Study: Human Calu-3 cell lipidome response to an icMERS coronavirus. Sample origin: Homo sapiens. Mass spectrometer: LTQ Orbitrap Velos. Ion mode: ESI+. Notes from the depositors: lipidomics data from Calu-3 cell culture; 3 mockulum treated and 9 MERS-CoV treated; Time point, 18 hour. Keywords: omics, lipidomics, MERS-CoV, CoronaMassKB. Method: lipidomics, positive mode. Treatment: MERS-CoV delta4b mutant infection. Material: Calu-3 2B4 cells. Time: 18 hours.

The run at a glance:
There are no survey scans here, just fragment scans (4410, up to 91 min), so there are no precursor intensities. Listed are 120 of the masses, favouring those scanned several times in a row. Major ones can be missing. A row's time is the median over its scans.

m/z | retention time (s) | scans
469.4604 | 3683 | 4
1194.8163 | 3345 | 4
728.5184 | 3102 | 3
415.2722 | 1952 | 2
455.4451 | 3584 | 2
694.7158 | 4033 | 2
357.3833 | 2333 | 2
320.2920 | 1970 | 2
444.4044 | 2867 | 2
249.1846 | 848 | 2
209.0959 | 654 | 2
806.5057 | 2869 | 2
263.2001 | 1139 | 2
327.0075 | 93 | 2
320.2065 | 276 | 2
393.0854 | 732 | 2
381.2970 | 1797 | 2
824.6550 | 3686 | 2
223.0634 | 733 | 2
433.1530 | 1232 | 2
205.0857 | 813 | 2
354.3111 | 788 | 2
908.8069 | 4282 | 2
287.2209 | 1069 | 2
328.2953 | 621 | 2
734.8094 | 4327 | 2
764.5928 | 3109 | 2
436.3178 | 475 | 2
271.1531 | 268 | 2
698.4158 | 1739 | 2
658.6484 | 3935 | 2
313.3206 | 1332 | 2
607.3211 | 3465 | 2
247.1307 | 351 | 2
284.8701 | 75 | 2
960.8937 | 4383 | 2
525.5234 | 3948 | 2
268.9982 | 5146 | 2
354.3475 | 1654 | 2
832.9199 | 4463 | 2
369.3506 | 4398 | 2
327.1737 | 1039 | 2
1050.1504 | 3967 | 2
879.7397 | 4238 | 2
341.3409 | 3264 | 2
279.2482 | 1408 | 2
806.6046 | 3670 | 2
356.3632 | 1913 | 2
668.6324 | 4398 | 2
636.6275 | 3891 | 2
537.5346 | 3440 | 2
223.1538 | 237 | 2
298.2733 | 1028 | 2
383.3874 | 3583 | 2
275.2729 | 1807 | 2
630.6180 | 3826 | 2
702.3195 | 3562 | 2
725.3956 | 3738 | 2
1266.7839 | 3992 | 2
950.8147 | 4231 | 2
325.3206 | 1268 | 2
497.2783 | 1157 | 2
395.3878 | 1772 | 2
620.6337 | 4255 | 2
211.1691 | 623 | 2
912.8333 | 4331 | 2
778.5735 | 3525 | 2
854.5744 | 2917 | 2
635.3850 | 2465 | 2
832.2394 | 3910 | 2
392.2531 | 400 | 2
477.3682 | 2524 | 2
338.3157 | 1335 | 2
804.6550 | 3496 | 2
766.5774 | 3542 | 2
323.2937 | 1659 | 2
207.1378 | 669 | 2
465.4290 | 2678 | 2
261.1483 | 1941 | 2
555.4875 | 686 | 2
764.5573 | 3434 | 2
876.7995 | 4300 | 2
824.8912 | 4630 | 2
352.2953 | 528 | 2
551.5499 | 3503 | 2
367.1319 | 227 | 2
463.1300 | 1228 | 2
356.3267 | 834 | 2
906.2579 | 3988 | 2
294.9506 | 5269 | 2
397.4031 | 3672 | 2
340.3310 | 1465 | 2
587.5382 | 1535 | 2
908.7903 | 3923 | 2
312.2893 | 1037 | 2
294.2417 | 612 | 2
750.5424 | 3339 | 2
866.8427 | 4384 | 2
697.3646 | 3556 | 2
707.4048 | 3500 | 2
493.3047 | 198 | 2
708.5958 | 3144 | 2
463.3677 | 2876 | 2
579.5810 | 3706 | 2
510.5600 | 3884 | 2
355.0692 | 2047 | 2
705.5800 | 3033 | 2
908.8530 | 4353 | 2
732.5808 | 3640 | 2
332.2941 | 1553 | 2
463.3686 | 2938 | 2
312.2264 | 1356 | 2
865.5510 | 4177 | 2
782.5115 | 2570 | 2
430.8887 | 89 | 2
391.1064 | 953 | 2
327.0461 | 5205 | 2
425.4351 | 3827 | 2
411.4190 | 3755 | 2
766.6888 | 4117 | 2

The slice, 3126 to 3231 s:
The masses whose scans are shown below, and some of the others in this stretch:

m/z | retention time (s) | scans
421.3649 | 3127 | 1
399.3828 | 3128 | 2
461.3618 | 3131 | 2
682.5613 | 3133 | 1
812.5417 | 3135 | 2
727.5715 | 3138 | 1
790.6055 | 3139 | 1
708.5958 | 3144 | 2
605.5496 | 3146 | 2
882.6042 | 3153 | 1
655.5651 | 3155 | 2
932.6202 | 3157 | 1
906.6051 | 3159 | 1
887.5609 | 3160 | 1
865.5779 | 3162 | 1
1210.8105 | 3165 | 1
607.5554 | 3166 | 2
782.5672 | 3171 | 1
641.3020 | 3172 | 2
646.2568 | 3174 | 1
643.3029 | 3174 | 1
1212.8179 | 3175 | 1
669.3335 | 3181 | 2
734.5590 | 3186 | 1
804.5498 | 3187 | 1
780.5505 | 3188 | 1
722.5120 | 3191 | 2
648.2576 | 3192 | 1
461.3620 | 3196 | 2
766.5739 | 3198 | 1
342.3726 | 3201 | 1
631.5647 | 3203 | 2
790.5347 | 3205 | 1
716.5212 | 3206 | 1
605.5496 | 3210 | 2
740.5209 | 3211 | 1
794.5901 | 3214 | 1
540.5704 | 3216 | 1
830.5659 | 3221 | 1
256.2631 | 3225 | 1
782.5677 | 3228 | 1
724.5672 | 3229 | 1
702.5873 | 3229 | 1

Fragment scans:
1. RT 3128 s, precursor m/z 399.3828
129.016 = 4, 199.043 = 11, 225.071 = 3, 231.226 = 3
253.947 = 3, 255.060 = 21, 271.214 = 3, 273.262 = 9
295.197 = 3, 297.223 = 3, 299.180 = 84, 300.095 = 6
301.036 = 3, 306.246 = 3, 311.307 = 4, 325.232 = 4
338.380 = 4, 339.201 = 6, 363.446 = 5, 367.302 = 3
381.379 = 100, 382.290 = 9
Best ion formula, uncertain: C25H51O3+. This ion alone may not settle the call. Much of the strong signal is not assigned to this ion.

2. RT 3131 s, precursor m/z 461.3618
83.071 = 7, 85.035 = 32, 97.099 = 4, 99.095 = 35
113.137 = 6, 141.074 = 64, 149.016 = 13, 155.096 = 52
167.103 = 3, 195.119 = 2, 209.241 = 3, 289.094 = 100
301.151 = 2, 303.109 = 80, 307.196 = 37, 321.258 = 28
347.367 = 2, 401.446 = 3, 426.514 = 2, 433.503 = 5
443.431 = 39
Composition C29H49O4+; not identified further. This scan alone may not settle the call. Much of the strong signal is not assigned to this ion.

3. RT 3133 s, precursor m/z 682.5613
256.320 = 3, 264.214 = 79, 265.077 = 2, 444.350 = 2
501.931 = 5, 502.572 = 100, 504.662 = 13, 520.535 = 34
Composition C40H76NO7+; not identified further. This scan alone may not settle the call.

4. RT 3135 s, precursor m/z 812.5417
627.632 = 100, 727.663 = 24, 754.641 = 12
Composition C44H79NO10P+; not identified further. This scan alone may not settle the call. Much of the strong signal is not assigned to this ion.

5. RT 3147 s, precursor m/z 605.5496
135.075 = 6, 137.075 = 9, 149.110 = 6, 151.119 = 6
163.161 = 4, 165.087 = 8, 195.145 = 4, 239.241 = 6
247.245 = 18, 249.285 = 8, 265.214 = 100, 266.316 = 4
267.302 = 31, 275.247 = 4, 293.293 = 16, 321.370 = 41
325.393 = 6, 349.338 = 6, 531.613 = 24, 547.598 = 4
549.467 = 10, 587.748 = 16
Best ion formula, uncertain: C39H73O4+.

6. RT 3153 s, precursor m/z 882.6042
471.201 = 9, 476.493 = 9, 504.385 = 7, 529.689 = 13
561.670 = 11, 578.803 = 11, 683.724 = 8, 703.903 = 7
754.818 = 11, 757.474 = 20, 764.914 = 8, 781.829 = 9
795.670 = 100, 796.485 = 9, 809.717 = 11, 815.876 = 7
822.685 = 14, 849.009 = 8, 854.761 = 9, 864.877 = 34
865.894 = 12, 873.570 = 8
Best ion formula, uncertain: C45H89NO13P+. This ion alone may not settle the call. Much of the strong signal is not assigned to this ion.

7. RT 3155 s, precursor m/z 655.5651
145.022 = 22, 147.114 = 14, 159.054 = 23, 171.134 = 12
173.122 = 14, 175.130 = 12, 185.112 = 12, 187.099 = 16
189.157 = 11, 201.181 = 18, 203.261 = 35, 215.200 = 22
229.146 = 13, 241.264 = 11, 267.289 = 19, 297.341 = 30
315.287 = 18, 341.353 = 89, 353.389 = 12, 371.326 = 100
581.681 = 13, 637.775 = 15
Composition C43H75O4+; not identified further. This scan alone may not settle the call. Much of the strong signal is not assigned to this ion.

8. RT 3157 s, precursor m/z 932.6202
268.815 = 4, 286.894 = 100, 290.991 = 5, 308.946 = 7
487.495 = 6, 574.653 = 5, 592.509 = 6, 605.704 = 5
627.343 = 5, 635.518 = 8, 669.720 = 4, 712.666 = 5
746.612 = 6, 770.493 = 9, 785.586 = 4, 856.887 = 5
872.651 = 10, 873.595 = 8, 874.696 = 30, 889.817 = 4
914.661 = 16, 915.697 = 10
Best ion formula, uncertain: C49H91NO13P+. This scan alone may not settle the call. Much of the strong signal is not assigned to this ion.

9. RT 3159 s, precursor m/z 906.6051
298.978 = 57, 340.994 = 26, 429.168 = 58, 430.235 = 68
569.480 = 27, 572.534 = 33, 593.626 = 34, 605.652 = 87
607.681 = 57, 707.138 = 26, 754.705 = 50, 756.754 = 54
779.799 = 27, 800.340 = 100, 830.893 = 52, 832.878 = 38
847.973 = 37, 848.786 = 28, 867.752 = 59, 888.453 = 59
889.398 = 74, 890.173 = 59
Best ion formula, uncertain: C47H89NO13P+. This scan alone may not settle the call. Much of the strong signal is not assigned to this ion.

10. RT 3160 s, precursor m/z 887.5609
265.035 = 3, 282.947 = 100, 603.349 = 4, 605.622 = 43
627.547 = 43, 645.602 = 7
Probably PI 36:1, C45H85O13P, as [M+Na]+. This scan alone may not settle the call. (p = 0.75).
Peak assignments:
m/z 282.947 C4H5NaO11P+
m/z 605.622 C41H81O2+
m/z 645.602 C39H81O6+

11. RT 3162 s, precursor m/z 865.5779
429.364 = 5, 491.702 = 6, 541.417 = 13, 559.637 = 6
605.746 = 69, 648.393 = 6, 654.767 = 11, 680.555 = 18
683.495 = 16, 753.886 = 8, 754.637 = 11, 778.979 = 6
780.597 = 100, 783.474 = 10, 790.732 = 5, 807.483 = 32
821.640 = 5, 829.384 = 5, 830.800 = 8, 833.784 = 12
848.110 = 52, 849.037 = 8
Comes out with scan 10, and the two masses fit one molecule, C45H85O13P, as [M+Na]+ there and [M+H]+ here. The ion is then C45H86O13P+.

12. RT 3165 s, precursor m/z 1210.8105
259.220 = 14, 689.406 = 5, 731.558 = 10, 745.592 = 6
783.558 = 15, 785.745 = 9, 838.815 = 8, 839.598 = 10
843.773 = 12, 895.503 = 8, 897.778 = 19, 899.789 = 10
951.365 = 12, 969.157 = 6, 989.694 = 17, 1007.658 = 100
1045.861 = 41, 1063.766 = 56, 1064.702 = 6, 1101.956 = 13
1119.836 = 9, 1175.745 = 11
Best ion formula, uncertain: C61H109N11NaO12+. (p = 0.58)

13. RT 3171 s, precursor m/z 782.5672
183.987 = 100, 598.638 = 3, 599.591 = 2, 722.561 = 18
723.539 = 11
Best ion formula, uncertain: C44H81NO8P+.

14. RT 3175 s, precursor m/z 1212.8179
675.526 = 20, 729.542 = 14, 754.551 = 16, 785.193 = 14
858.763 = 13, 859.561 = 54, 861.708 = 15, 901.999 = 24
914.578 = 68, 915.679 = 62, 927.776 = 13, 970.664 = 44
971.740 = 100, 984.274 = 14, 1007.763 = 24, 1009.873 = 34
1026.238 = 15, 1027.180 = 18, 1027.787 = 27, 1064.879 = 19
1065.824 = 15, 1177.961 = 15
Best ion formula, uncertain: C61H109N11NaO12+. What was isolated is the M+2 isotope of that ion. (p = 0.67)

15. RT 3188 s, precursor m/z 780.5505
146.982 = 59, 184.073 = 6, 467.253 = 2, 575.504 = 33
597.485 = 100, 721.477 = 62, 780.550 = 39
C42H80NNaO8P+; most likely C42H80NO8P as [M+Na]+. No structure assigned. (p = 0.83). Likely class: Glycerophospholipids.
Peak assignments:
m/z 146.982 C2H5NaO4P+
m/z 575.504 C37H67O4+
m/z 721.477 C39H71NaO8P+ (loss of C3H9N)
m/z 780.550 C42H80NNaO8P+ (precursor)

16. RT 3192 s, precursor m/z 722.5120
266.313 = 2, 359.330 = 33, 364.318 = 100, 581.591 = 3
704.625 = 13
Composition C41H73NO7P+; not identified further. This scan alone may not settle the call.

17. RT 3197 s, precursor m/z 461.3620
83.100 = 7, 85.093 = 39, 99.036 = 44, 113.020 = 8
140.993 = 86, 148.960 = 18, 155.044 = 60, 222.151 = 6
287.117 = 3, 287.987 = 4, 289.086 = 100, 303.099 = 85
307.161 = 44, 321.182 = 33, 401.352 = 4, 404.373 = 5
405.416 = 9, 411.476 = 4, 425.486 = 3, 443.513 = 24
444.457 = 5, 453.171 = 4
Composition C29H49O4+; not identified further. This scan alone may not settle the call. Much of the strong signal is not assigned to this ion.

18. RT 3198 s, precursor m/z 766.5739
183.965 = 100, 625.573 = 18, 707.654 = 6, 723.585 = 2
Best ion formula, uncertain: C44H81NO7P+. (p = 0.51).
Peak assignments:
m/z 183.965 C2H3NO7P+

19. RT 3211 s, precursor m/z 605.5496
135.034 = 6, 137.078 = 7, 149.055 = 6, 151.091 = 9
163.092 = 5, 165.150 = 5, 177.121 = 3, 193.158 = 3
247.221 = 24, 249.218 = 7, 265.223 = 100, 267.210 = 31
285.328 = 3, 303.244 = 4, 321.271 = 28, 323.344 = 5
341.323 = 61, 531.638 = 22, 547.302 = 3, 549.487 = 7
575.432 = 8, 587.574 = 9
Composition C39H73O4+; not identified further. This scan alone may not settle the call. Much of the strong signal is not assigned to this ion.

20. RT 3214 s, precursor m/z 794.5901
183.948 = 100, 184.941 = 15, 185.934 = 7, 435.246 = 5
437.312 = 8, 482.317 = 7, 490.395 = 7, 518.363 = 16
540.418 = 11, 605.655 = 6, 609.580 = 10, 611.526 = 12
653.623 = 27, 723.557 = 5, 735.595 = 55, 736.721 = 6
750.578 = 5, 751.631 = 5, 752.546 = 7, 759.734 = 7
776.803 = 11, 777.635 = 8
Best ion formula, uncertain: C42H85NO10P+. This scan alone may not settle the call.

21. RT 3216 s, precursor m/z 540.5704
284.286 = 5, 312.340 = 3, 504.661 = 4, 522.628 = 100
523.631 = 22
Best ion formula, uncertain: C35H74NO2+.

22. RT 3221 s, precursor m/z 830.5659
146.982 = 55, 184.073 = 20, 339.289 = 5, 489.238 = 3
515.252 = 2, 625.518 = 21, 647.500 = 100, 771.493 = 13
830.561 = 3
C46H82NNaO8P+; most likely C46H82NO8P as [M+Na]+. No structure assigned. (p = 0.78).
Peak assignments:
m/z 146.982 C2H5NaO4P+
m/z 339.289 C21H39O3+
m/z 771.493 C43H73NaO8P+ (loss of C3H9N)
m/z 830.561 C46H82NNaO8P+ (precursor)

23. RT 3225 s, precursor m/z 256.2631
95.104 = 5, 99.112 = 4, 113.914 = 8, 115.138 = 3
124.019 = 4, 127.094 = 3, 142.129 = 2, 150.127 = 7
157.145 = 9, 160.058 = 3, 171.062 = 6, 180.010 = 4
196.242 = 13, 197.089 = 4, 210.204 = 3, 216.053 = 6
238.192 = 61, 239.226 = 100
Best ion formula, uncertain: C16H34NO+.

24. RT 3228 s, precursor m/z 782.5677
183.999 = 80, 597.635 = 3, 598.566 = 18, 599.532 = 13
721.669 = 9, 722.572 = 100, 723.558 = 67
Best ion formula, uncertain: C44H81NO8P+.

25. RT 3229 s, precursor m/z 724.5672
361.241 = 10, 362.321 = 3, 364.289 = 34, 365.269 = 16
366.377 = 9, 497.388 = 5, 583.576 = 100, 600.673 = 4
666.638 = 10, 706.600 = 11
Tentatively the lipid HexCer 34:0;O2 (C40H79NO8, [M+Na]+). This ion alone may not settle the call. (p = 0.64).
Peak assignments:
m/z 365.269 C22H37O4+
m/z 583.576 C39H76NaO+ (loss of CH3NO7)

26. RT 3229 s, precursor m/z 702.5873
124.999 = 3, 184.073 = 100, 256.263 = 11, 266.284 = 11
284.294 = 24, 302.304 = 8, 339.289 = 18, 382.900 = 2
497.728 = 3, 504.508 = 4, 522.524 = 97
Elutes with scan 25, and the two masses fit one molecule, C40H79NO8, as [M+Na]+ there and [M+H]+ here. Lipid HexCer 34:0;O2 (C40H79NO8, [M+H]+), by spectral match. Only the total of carbons and double bonds is known.
Peak assignments:
m/z 256.263 C16H34NO+
m/z 266.284 C18H36N+
m/z 284.294 C18H38NO+
m/z 522.524 C34H68NO2+ (loss of C6H12O6)

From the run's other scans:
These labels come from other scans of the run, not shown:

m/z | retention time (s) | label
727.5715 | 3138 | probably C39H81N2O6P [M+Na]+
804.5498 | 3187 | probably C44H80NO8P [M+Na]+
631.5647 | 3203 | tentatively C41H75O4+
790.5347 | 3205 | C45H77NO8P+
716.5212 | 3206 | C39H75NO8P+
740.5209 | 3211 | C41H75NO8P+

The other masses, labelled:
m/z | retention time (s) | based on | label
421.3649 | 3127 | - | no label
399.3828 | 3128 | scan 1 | tentatively C25H51O3+ (the spectrum may be mixed)
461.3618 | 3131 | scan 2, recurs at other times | probably C29H49O4+ (the spectrum may be mixed) (perhaps background, or a peak's tail)
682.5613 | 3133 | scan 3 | probably C40H76NO7+
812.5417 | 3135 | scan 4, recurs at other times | probably C44H79NO10P+ (the spectrum may be mixed) (perhaps background, or a peak's tail)
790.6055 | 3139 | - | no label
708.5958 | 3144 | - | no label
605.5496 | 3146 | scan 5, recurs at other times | tentatively C39H73O4+ (perhaps background, or a peak's tail)
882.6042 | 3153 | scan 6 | tentatively C45H89NO13P+ (the spectrum may be mixed)
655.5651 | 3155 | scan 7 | probably C43H75O4+ (the spectrum may be mixed)
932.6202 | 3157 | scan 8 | tentatively C49H91NO13P+ (the spectrum may be mixed)
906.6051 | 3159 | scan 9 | tentatively C47H89NO13P+ (the spectrum may be mixed)
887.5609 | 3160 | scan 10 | likely PI 36:1, C45H85O13P [M+Na]+
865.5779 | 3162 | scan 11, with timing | probably [M+H]+ of the molecule that gives 887.5609 (likely PI 36:1)
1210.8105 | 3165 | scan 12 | tentatively C61H109N11NaO12+
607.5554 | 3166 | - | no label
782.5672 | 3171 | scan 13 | tentatively C44H81NO8P+
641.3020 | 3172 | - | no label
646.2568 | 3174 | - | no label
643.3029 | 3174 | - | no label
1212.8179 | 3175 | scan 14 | perhaps an isotope peak of C61H109N11NaO12+
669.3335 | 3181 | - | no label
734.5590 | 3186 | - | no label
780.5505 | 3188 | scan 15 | probably C42H80NO8P [M+Na]+
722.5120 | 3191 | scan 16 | probably C41H73NO7P+
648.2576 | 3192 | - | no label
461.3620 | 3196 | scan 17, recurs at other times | probably C29H49O4+ (the spectrum may be mixed) (perhaps background, or a peak's tail)
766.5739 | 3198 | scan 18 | tentatively C44H81NO7P+
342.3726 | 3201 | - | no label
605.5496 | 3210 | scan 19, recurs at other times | probably C39H73O4+ (the spectrum may be mixed) (perhaps background, or a peak's tail)
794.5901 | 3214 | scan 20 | tentatively C42H85NO10P+
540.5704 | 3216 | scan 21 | tentatively C35H74NO2+
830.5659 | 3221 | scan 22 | probably C46H82NO8P [M+Na]+
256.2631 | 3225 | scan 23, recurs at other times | tentatively C16H34NO+ (perhaps background, or a peak's tail)
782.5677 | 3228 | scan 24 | tentatively C44H81NO8P+
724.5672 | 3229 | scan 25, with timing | probably [M+Na]+ of the molecule that gives 702.5873 (putatively HexCer 34:0;O2)
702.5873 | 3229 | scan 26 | putatively HexCer 34:0;O2, C40H79NO8 [M+H]+

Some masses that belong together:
- At 3160 s, 2 masses probably come from one molecule, likely PI 36:1 (C45H85O13P): 887.5609 [M+Na]+ and 865.5779 [M+H]+.
- At 3229 s, 2 masses probably come from one molecule, putatively HexCer 34:0;O2 (C40H79NO8): 702.5873 [M+H]+ and 724.5672 [M+Na]+.